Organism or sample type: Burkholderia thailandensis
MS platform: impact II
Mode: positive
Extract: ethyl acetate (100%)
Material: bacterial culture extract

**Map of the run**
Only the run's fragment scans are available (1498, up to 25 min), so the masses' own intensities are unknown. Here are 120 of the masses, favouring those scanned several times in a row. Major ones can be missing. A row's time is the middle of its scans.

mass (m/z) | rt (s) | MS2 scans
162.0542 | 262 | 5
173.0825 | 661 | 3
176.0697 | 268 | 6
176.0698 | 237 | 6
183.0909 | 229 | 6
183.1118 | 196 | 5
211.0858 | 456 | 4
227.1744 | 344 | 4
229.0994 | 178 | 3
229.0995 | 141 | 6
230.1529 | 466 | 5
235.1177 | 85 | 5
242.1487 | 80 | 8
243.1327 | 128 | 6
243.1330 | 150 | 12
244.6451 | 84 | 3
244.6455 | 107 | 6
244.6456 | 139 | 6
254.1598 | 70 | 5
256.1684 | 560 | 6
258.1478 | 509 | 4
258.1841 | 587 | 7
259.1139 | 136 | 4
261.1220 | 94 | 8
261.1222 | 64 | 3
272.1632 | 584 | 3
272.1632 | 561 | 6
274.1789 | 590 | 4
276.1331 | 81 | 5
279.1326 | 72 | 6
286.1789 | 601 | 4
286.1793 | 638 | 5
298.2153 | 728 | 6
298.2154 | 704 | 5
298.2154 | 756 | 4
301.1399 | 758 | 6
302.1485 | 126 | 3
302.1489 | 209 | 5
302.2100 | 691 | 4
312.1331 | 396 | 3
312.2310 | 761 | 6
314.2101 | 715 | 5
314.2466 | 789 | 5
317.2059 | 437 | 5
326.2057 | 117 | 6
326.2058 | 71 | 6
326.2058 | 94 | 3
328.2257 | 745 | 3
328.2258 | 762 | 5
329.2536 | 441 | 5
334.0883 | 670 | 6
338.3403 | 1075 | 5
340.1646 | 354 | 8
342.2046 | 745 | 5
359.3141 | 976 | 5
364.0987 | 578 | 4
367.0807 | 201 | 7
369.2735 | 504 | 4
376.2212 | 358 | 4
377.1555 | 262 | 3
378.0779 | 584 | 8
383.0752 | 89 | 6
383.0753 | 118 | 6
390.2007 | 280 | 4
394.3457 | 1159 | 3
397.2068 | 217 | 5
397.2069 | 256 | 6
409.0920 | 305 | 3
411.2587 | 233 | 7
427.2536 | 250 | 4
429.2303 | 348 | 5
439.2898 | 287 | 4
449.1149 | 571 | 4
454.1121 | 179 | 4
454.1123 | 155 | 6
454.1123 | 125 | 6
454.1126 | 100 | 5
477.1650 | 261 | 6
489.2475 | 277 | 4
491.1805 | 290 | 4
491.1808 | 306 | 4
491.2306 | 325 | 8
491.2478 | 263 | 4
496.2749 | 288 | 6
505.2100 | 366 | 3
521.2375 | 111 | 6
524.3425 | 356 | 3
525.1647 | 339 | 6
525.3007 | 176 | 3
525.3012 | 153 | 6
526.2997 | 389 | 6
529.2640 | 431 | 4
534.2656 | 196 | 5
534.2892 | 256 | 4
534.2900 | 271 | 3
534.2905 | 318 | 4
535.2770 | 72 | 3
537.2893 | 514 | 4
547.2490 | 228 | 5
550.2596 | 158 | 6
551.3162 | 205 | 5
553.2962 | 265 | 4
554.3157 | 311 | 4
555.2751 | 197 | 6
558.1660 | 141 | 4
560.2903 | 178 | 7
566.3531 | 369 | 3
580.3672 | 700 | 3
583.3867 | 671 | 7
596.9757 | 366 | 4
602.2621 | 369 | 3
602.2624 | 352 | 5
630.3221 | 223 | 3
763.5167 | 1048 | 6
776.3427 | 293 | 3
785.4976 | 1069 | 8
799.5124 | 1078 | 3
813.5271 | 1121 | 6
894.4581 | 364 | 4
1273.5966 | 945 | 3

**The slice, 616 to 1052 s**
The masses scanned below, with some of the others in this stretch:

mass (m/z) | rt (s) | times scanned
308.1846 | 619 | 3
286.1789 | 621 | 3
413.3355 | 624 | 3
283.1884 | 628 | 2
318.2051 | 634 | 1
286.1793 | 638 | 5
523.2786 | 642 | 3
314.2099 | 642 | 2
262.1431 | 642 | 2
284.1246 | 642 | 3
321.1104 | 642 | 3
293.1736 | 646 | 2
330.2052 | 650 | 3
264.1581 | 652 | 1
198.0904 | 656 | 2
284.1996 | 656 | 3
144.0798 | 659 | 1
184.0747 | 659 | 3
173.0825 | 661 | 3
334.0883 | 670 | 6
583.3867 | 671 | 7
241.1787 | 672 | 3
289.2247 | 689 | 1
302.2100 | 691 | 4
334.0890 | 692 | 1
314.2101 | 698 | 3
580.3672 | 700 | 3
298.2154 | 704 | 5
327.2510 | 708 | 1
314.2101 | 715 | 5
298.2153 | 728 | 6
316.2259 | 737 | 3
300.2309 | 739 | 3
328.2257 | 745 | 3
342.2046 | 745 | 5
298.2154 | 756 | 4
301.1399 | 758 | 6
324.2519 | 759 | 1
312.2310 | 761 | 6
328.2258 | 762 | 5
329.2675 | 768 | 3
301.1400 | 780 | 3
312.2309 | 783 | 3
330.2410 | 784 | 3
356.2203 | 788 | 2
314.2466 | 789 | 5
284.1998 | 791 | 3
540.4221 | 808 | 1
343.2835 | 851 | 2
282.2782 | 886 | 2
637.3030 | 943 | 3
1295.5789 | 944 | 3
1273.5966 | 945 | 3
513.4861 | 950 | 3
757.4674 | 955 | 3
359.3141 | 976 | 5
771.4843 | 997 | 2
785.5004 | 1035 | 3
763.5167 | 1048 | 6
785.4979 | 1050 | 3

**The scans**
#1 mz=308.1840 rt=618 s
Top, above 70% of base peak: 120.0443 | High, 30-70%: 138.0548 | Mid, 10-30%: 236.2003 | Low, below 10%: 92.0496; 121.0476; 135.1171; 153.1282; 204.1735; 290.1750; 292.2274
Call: Ion C17H26NO4+, likely [M+H]+ of C17H25NO4; structure open. Likely class: Benzene and substituted derivatives.
Chance of each structure for C17H25NO4 [M+H]+:
- O=C(CCCCCCCCCO)Nc1ccccc1C(=O)O (in silico) (15%)
- other (85%)
Fragment ions:
- 92.0496 C6H6N+
- 120.0443 C7H6NO+ (C10H20O3 lost)
- 135.1171 C10H15+ (C7H11NO4 lost)
- 138.0548 C7H8NO2+ (C10H18O2 lost)
- 236.2003 C15H26NO+ (C2O3 lost)

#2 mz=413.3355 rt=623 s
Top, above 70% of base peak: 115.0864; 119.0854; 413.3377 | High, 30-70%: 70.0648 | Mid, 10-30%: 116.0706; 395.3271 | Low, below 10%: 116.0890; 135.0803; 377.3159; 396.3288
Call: Ion C23H45N2O4+, likely [M+H]+ of C23H44N2O4; structure open. Likely class: Carboxylic acids and derivatives.
Fragment ions:
- 70.0648 C4H8N+
- 115.0864 C5H11N2O+
- 116.0706 C5H10NO2+
- 119.0854 C9H11+
- 135.0803 C9H11O+
- 377.3159 C23H41N2O2+ (2 H2O lost)
- 395.3271 C23H43N2O3+ (H2O lost)
- 413.3377 precursor

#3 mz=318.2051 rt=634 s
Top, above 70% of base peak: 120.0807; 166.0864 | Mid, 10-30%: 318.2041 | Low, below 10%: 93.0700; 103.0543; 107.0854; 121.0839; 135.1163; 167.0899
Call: Composition C19H28NO3+; not identified further. Likely class: Carboxylic acids and derivatives.
Fragment ions:
- 93.0700 C7H9+
- 103.0543 C8H7+
- 107.0854 C8H11+
- 120.0807 C8H10N+ (C11H18O3 lost)
- 135.1163 C10H15+ (C9H13NO3 lost)
- 166.0864 C9H12NO2+ (C10H16O lost)
- 318.2041 precursor

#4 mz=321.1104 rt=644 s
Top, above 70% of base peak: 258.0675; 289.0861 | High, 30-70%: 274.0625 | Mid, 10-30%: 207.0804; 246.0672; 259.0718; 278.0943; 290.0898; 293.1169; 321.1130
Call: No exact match. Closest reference: Terphenyllin, COc1cc(-c2ccc(O)cc2)c(OC)c(O)c1-c1ccc(O)cc1 ([M+H]+ 339.1227), shifted by -18.0106 (-H2O). 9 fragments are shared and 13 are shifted. That gives C20H17O4+. The formula is firmer than the structure.
Fragment ions:
- 207.0804 C15H11O+ (C5H6O3 lost)
- 246.0672 C17H10O2+•
- 258.0675 C18H10O2+•
- 274.0625 C18H10O3+•
- 289.0861 C19H13O3+ (CH4O lost)
- 321.1130 precursor

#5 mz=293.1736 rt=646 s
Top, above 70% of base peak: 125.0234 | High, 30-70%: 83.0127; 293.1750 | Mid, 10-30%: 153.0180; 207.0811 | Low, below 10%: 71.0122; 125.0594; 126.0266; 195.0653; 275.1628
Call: Composition C17H25O4+; not identified further.
Fragment ions:
- 71.0122 C3H3O2+
- 83.0127 C4H3O2+
- 125.0234 C6H5O3+ (C11H20O lost)
- 125.0594 C7H9O2+ (C10H16O2 lost)
- 153.0180 C7H5O4+ (C10H20 lost)
- 195.0653 C10H11O4+ (C7H14 lost)
- 293.1750 precursor

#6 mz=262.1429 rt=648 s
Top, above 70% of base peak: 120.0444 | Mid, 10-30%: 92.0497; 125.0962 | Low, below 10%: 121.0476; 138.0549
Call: Composition C15H20NO3+; not identified further. Likely class: Benzene and substituted derivatives.
Fragment ions:
- 92.0497 C6H6N+ (C9H14O3 lost)
- 120.0444 C7H6NO+ (C8H14O2 lost)
- 125.0962 C8H13O+ (C7H7NO2 lost)

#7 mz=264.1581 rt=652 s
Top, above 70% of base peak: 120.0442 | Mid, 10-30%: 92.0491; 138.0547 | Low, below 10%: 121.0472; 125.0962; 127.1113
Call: Composition C15H22NO3+; not identified further. Likely class: Benzene and substituted derivatives.
Fragment ions:
- 92.0491 C6H6N+ (C9H16O3 lost)
- 120.0442 C7H6NO+ (C8H16O2 lost)
- 125.0962 C8H13O+ (C7H9NO2 lost)
- 127.1113 C8H15O+ (C7H7NO2 lost)
- 138.0547 C7H8NO2+ (C8H14O lost)

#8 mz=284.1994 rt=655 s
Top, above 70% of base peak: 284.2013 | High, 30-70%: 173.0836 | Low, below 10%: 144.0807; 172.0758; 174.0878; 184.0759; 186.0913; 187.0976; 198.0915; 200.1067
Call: Composition C19H26NO+; not identified further. Likely class: Quinolines and derivatives.
Fragment ions:
- 144.0807 C10H10N+ (C9H16O lost)
- 172.0758 C11H10NO+ (C8H16 lost)
- 173.0836 C11H11NO+•
- 184.0759 C12H10NO+ (C7H16 lost)
- 186.0913 C12H12NO+ (C7H14 lost)
- 198.0915 C13H12NO+ (C6H14 lost)
- 200.1067 C13H14NO+ (C6H12 lost)
- 284.2013 precursor

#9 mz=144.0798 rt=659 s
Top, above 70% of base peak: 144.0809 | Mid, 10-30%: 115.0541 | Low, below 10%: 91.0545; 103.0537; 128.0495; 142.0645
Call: Composition C10H10N+; not identified further.
Fragment ions:
- 91.0545 C7H7+ (C3H3N lost)
- 103.0537 C8H7+ (C2H3N lost)
- 115.0541 C9H7+ (CH3N lost)
- 128.0495 C9H6N+ (CH4 lost)
- 144.0809 precursor

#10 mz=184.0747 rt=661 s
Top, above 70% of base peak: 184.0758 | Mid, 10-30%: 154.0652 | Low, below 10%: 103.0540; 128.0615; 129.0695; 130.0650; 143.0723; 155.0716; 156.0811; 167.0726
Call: Composition C12H10NO+; not identified further.
Fragment ions:
- 103.0540 C8H7+ (C4H3NO lost)
- 128.0615 C10H8+•
- 129.0695 C10H9+ (C2HNO lost)
- 130.0650 C9H8N+ (C3H2O lost)
- 143.0723 C10H9N+•
- 154.0652 C11H8N+ (CH2O lost)
- 156.0811 C11H10N+ (CO lost)
- 167.0726 C12H9N+•
- 184.0758 precursor

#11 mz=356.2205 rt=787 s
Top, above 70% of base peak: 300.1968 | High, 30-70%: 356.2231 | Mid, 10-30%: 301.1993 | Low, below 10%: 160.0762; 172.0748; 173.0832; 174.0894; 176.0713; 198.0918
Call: Best ion formula, uncertain: C22H30NO3+. Likely class: Quinolines and derivatives.
Fragment ions:
- 176.0713 C10H10NO2+ (C12H20O lost)
- 198.0918 C13H12NO+ (C9H18O2 lost)
- 300.1968 C19H26NO2+ (C3H4O lost)
- 356.2231 precursor

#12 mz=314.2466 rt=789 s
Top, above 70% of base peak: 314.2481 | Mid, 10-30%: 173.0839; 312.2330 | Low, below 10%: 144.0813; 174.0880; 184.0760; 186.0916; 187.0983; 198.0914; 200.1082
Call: Likely 3-methyl-2-undecyl-1H-quinolin-4-one, CCCCCCCCCCCc1[nH]c2ccccc2c(=O)c1C or a close isomer (C21H31NO, [M+H]+). Likely class: Quinolines and derivatives.
Fragment ions:
- 144.0813 C10H10N+ (C11H22O lost)
- 173.0839 C11H11NO+•
- 186.0916 C12H12NO+ (C9H20 lost)
- 187.0983 C12H13NO+•
- 314.2481 precursor

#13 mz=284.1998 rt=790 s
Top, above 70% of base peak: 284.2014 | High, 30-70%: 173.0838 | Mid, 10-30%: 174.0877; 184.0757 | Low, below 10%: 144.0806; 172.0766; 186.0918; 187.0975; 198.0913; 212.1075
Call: Ion C19H26NO+, likely [M+H]+ of C19H25NO; structure open. Likely class: Quinolines and derivatives.
Chance of each structure for C19H25NO [M+H]+:
- 3-methyl-2-[(E)-non-2-enyl]-1H-quinolin-4-one, CCCCCCC=CCc1[nH]c2ccccc2c(=O)c1C (55%)
- 2-methyl-3-[(Z)-non-2-enyl]-1H-quinolin-4-one, CCCCCCC=CCc1c(C)[nH]c2ccccc2c1=O (6%)
- other (39%)
Fragment ions:
- 144.0806 C10H10N+ (C9H16O lost)
- 172.0766 C11H10NO+ (C8H16 lost)
- 173.0838 C11H11NO+•
- 184.0757 C12H10NO+ (C7H16 lost)
- 186.0918 C12H12NO+ (C7H14 lost)
- 198.0913 C13H12NO+ (C6H14 lost)
- 212.1075 C14H14NO+ (C5H12 lost)
- 284.2014 precursor

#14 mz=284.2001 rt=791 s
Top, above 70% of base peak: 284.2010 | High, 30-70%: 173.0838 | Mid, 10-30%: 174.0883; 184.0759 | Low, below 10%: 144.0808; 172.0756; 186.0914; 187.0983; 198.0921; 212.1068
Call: Ion C19H26NO+, likely [M+H]+ of C19H25NO; structure open. Likely class: Quinolines and derivatives.
Chance of each structure for C19H25NO [M+H]+:
- 3-methyl-2-[(E)-non-2-enyl]-1H-quinolin-4-one, CCCCCCC=CCc1[nH]c2ccccc2c(=O)c1C (55%)
- 2-methyl-3-[(Z)-non-2-enyl]-1H-quinolin-4-one, CCCCCCC=CCc1c(C)[nH]c2ccccc2c1=O (6%)
- other (39%)
Fragment ions:
- 144.0808 C10H10N+ (C9H16O lost)
- 172.0756 C11H10NO+ (C8H16 lost)
- 173.0838 C11H11NO+•
- 184.0759 C12H10NO+ (C7H16 lost)
- 186.0914 C12H12NO+ (C7H14 lost)
- 198.0921 C13H12NO+ (C6H14 lost)
- 212.1068 C14H14NO+ (C5H12 lost)
- 284.2010 precursor

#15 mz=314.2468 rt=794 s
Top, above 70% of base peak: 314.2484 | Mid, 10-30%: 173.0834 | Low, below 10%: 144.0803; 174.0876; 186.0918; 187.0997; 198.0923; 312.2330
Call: Likely 3-methyl-2-undecyl-1H-quinolin-4-one, CCCCCCCCCCCc1[nH]c2ccccc2c(=O)c1C or a close isomer (C21H31NO, [M+H]+). Likely class: Quinolines and derivatives.
Fragment ions:
- 144.0803 C10H10N+ (C11H22O lost)
- 173.0834 C11H11NO+•
- 186.0918 C12H12NO+ (C9H20 lost)
- 314.2484 precursor

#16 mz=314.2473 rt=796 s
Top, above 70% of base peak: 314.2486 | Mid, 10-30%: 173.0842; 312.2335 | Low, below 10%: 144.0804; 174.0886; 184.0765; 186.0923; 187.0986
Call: Likely 3-methyl-2-undecyl-1H-quinolin-4-one, CCCCCCCCCCCc1[nH]c2ccccc2c(=O)c1C or a close isomer (C21H31NO, [M+H]+). Likely class: Quinolines and derivatives.
Fragment ions:
- 144.0804 C10H10N+ (C11H22O lost)
- 173.0842 C11H11NO+•
- 186.0923 C12H12NO+ (C9H20 lost)
- 314.2486 precursor

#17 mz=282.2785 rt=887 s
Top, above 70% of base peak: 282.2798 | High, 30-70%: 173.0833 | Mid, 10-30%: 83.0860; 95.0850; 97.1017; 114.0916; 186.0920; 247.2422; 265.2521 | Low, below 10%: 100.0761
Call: Composition C18H36NO+; not identified further. Likely class: Fatty Acyls.
Fragment ions:
- 83.0860 C6H11+ (C12H25NO lost)
- 95.0850 C7H11+ (C11H25NO lost)
- 97.1017 C7H13+ (C11H23NO lost)
- 100.0761 C5H10NO+ (C13H26 lost)
- 114.0916 C6H12NO+ (C12H24 lost)
- 247.2422 C18H31+ (H2O + NH3 lost)
- 265.2521 C18H33O+ (NH3 lost)
- 282.2798 precursor

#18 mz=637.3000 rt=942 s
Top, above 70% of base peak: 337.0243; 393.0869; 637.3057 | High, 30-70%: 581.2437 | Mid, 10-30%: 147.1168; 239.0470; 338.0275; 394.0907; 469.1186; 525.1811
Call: Best ion formula, uncertain: C33H51O8P2+.
Chance of each structure for C33H50O8P2 [M+H]+:
- CC(C)(C)c1ccc(OP2(=O)OCC3(CO2)COP(=O)(Oc2ccc(C(C)(C)C)cc2C(C)(C)C)OC3)c(C(C)(C)C)c1 (47%)
- other (53%)
Fragment ions:
- 147.1168 C11H15+
- 239.0470 C11H12O4P+
- 337.0243 C11H15O8P2+
- 393.0869 C15H23O8P2+
- 469.1186 C21H27O8P2+ (C12H24 lost)
- 525.1811 C25H35O8P2+ (C8H16 lost)
- 581.2437 C29H43O8P2+ (C4H8 lost)
- 637.3057 precursor

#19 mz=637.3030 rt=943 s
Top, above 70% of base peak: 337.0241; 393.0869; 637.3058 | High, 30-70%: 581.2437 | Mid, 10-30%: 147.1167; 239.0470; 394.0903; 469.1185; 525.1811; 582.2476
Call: Best ion formula, uncertain: C33H51O8P2+.
Chance of each structure for C33H50O8P2 [M+H]+:
- CC(C)(C)c1ccc(OP2(=O)OCC3(CO2)COP(=O)(Oc2ccc(C(C)(C)C)cc2C(C)(C)C)OC3)c(C(C)(C)C)c1 (47%)
- other (53%)
Fragment ions:
- 147.1167 C11H15+
- 239.0470 C11H12O4P+
- 337.0241 C11H15O8P2+
- 393.0869 C15H23O8P2+
- 469.1185 C21H27O8P2+ (C12H24 lost)
- 525.1811 C25H35O8P2+ (C8H16 lost)
- 581.2437 C29H43O8P2+ (C4H8 lost)
- 637.3058 precursor

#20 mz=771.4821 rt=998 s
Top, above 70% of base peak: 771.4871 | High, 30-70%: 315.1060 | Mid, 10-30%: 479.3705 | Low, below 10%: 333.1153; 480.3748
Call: Ion C39H72NaO13+, likely [M+Na]+ of C39H72O13; structure open. This scan alone may not settle the call.
Chance of each structure for C39H72O13 [M+Na]+:
- CCCCCCCCCCCC(CC(=O)OC(CCCCCCCCCC)CC(=O)O)OC1OC(C)C(O)C(O)C1OC1OC(C)C(O)C(O)C1O (in silico) (10%)
- CCCCCCCCCCCC(CC(=O)O)OC(=O)CC(CCCCCCCCCC)OC1OC(C)C(O)C(O)C1OC1OC(C)C(O)C(O)C1O (in silico) (3%)
- other (87%)
Fragment ions:
- 315.1060 C12H20NaO8+
- 333.1153 C12H22NaO9+
- 479.3705 C27H52NaO5+
- 771.4871 precursor

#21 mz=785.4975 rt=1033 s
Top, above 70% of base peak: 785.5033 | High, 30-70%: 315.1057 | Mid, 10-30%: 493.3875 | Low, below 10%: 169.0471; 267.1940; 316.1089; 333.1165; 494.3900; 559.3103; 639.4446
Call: Likely CCCCCCCCCCCC(CC(=O)O)OC(=O)CC(CCCCCCCCCCC)OC1OC(C)C(O)C(O)C1OC1OC(C)C(O)C(O)C1O or a close isomer (C40H74O13, [M+Na]+). Likely class: Fatty Acyls.
Fragment ions:
- 169.0471 C6H10NaO4+
- 267.1940 C14H28NaO3+
- 315.1057 C12H20NaO8+
- 333.1165 C12H22NaO9+
- 639.4446 C34H64NaO9+ (C6H10O4 lost)
- 785.5033 precursor

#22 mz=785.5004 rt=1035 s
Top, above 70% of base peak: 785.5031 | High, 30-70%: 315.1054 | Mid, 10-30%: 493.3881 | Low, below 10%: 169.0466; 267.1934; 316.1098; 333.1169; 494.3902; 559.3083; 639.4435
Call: Likely CCCCCCCCCCCC(CC(=O)O)OC(=O)CC(CCCCCCCCCCC)OC1OC(C)C(O)C(O)C1OC1OC(C)C(O)C(O)C1O or a close isomer (C40H74O13, [M+Na]+). Likely class: Fatty Acyls.
Fragment ions:
- 169.0466 C6H10NaO4+
- 267.1934 C14H28NaO3+
- 315.1054 C12H20NaO8+
- 559.3083 C26H48NaO11+
- 639.4435 C34H64NaO9+ (C6H10O4 lost)
- 785.5031 precursor

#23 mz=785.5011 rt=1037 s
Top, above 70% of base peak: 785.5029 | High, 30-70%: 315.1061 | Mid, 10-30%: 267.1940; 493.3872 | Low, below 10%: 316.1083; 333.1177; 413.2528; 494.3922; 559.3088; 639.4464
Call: Likely CCCCCCCCCCCC(CC(=O)O)OC(=O)CC(CCCCCCCCCCC)OC1OC(C)C(O)C(O)C1OC1OC(C)C(O)C(O)C1O or a close isomer (C40H74O13, [M+Na]+). Likely class: Fatty Acyls.
Fragment ions:
- 267.1940 C14H28NaO3+
- 315.1061 C12H20NaO8+
- 333.1177 C14H21O9+
- 413.2528 C22H37O7+
- 559.3088 C26H48NaO11+
- 785.5029 precursor

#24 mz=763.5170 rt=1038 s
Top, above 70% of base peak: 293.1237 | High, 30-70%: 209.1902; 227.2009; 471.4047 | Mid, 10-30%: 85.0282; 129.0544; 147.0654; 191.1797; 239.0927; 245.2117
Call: [M+H]+ of C40H74O13; a weak lead is CCCCCCCCCCCC(CC(=O)O)OC(=O)CC(CCCCCCCCCCC)OC1OC(C)C(O)C(O)C1OC1OC(C)C(O)C(O)C1O or something close to it. Likely class: Fatty Acyls.
Fragment ions:
- 85.0282 C4H5O2+
- 129.0544 C6H9O3+
- 147.0654 C6H11O4+
- 191.1797 C14H23+
- 209.1902 C14H25O+
- 227.2009 C14H27O2+
- 245.2117 C14H29O3+
- 293.1237 C12H21O8+
- 471.4047 C28H55O5+

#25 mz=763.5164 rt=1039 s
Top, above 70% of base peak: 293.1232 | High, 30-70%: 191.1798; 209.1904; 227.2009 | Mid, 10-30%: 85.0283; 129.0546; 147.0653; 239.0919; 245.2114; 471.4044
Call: [M+H]+ of C40H74O13; a weak lead is CCCCCCCCCCCC(CC(=O)O)OC(=O)CC(CCCCCCCCCCC)OC1OC(C)C(O)C(O)C1OC1OC(C)C(O)C(O)C1O or something close to it. Likely class: Fatty Acyls.
Fragment ions:
- 85.0283 C4H5O2+
- 129.0546 C6H9O3+
- 147.0653 C6H11O4+
- 191.1798 C14H23+
- 209.1904 C14H25O+
- 227.2009 C14H27O2+
- 239.0919 C12H15O5+
- 245.2114 C14H29O3+
- 293.1232 C12H21O8+
- 471.4044 C28H55O5+

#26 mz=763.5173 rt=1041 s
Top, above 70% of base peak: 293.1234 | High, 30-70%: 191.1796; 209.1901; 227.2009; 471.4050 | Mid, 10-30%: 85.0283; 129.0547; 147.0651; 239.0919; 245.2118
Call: [M+H]+ of C40H74O13; a weak lead is CCCCCCCCCCCC(CC(=O)O)OC(=O)CC(CCCCCCCCCCC)OC1OC(C)C(O)C(O)C1OC1OC(C)C(O)C(O)C1O or something close to it. Likely class: Fatty Acyls.
Fragment ions:
- 85.0283 C4H5O2+
- 129.0547 C6H9O3+
- 147.0651 C6H11O4+
- 191.1796 C14H23+
- 209.1901 C14H25O+
- 227.2009 C14H27O2+
- 239.0919 C12H15O5+
- 245.2118 C14H29O3+
- 293.1234 C12H21O8+
- 471.4050 C28H55O5+

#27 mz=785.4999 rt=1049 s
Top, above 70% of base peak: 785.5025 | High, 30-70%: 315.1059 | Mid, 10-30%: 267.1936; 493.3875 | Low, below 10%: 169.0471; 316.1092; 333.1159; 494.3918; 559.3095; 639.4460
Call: Elutes with scan 24, and together they fit one molecule, C40H74O13, as [M+H]+ there and [M+Na]+ here. Likely CCCCCCCCCCCC(CC(=O)O)OC(=O)CC(CCCCCCCCCCC)OC1OC(C)C(O)C(O)C1OC1OC(C)C(O)C(O)C1O or a close isomer (C40H74O13, [M+Na]+). Likely class: Fatty Acyls.
Fragment ions:
- 169.0471 C6H10NaO4+
- 267.1936 C14H28NaO3+
- 315.1059 C12H20NaO8+
- 333.1159 C12H22NaO9+
- 785.5025 precursor

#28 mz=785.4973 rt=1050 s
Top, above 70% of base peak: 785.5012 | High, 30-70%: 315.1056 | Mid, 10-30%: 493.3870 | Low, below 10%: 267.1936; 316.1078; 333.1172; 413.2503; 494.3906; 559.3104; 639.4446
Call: Appears at about the same time as scan 24, and the two masses fit one molecule, C40H74O13, as [M+H]+ there and [M+Na]+ here. Likely CCCCCCCCCCCC(CC(=O)O)OC(=O)CC(CCCCCCCCCCC)OC1OC(C)C(O)C(O)C1OC1OC(C)C(O)C(O)C1O or a close isomer (C40H74O13, [M+Na]+). Likely class: Fatty Acyls.
Fragment ions:
- 267.1936 C14H28NaO3+
- 315.1056 C12H20NaO8+
- 333.1172 C14H21O9+
- 413.2503 C20H38NaO7+
- 639.4446 C34H64NaO9+ (C6H10O4 lost)
- 785.5012 precursor

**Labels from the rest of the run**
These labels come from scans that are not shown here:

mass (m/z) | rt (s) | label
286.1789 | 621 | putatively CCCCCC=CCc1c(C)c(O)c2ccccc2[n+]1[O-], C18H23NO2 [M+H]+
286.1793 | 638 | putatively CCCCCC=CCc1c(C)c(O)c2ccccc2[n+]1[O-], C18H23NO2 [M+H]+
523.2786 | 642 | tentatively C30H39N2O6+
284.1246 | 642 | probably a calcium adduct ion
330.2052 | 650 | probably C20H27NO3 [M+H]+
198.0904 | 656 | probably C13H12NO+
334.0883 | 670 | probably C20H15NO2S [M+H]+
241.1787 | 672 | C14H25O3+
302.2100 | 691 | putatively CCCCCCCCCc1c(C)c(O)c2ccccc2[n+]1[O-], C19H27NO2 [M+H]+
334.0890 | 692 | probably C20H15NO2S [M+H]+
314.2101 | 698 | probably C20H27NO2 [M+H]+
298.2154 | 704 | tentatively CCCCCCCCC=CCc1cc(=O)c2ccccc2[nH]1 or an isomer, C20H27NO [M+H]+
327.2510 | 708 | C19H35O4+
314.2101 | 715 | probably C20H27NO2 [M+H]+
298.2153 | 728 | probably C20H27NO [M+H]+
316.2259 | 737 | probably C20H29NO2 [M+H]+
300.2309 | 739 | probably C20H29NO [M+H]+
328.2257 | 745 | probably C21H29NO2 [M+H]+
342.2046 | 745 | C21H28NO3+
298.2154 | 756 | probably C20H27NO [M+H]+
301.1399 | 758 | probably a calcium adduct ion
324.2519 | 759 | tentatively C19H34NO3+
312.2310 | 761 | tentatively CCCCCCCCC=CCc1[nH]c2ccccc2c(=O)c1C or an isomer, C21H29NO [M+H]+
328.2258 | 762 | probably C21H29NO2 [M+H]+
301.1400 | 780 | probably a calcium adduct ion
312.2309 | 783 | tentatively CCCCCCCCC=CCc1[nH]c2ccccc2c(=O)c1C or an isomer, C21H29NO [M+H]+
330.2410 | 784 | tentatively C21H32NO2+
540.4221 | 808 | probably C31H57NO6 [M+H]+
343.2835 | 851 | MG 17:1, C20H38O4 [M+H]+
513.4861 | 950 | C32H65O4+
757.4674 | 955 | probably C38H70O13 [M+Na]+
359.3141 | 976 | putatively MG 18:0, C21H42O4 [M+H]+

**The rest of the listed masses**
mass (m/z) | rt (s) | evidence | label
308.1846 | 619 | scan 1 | probably C17H25NO4 [M+H]+
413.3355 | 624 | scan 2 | probably C23H44N2O4 [M+H]+
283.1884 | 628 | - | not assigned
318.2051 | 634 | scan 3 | C19H28NO3+
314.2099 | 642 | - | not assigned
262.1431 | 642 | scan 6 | C15H20NO3+
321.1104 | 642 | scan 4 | C20H17O4+
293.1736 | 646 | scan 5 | C17H25O4+
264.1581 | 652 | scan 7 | C15H22NO3+
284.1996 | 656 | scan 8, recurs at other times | C19H26NO+ (perhaps background, or a peak's tail)
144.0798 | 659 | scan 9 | C10H10N+
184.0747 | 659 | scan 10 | C12H10NO+
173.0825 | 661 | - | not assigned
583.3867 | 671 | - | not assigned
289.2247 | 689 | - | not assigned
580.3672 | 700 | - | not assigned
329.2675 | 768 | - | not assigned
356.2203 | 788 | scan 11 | tentatively C22H30NO3+
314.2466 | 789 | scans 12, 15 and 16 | likely 3-methyl-2-undecyl-1H-quinolin-4-one or an isomer, C21H31NO [M+H]+
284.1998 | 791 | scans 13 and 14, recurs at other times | probably C19H25NO [M+H]+ (perhaps background, or a peak's tail)
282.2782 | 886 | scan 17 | C18H36NO+
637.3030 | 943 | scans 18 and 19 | tentatively C33H51O8P2+
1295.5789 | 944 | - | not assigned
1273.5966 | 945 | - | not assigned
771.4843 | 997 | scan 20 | probably C39H72O13 [M+Na]+
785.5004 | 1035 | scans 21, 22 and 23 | likely CCCCCCCCCCCC(CC(=O)O)OC(=O)CC(CCCCCCCCCCC)OC1OC(C)C(O)C(O)C1OC1OC(C)C(O)C(O)C1O or an isomer, C40H74O13 [M+Na]+
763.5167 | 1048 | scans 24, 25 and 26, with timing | probably [M+H]+ of the molecule that gives 785.4979 (C40H74O13)
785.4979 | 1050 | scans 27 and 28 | likely CCCCCCCCCCCC(CC(=O)O)OC(=O)CC(CCCCCCCCCCC)OC1OC(C)C(O)C(O)C1OC1OC(C)C(O)C(O)C1O or an isomer, C40H74O13 [M+Na]+

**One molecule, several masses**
- At 1050 s, 2 masses probably come from one molecule, likely CCCCCCCCCCCC(CC(=O)O)OC(=O)CC(CCCCCCCCCCC)OC1OC(C)C(O)C(O)C1OC1OC(C)C(O)C(O)C1O or an isomer (C40H74O13): 785.4979 [M+Na]+ and 763.5167 [M+H]+.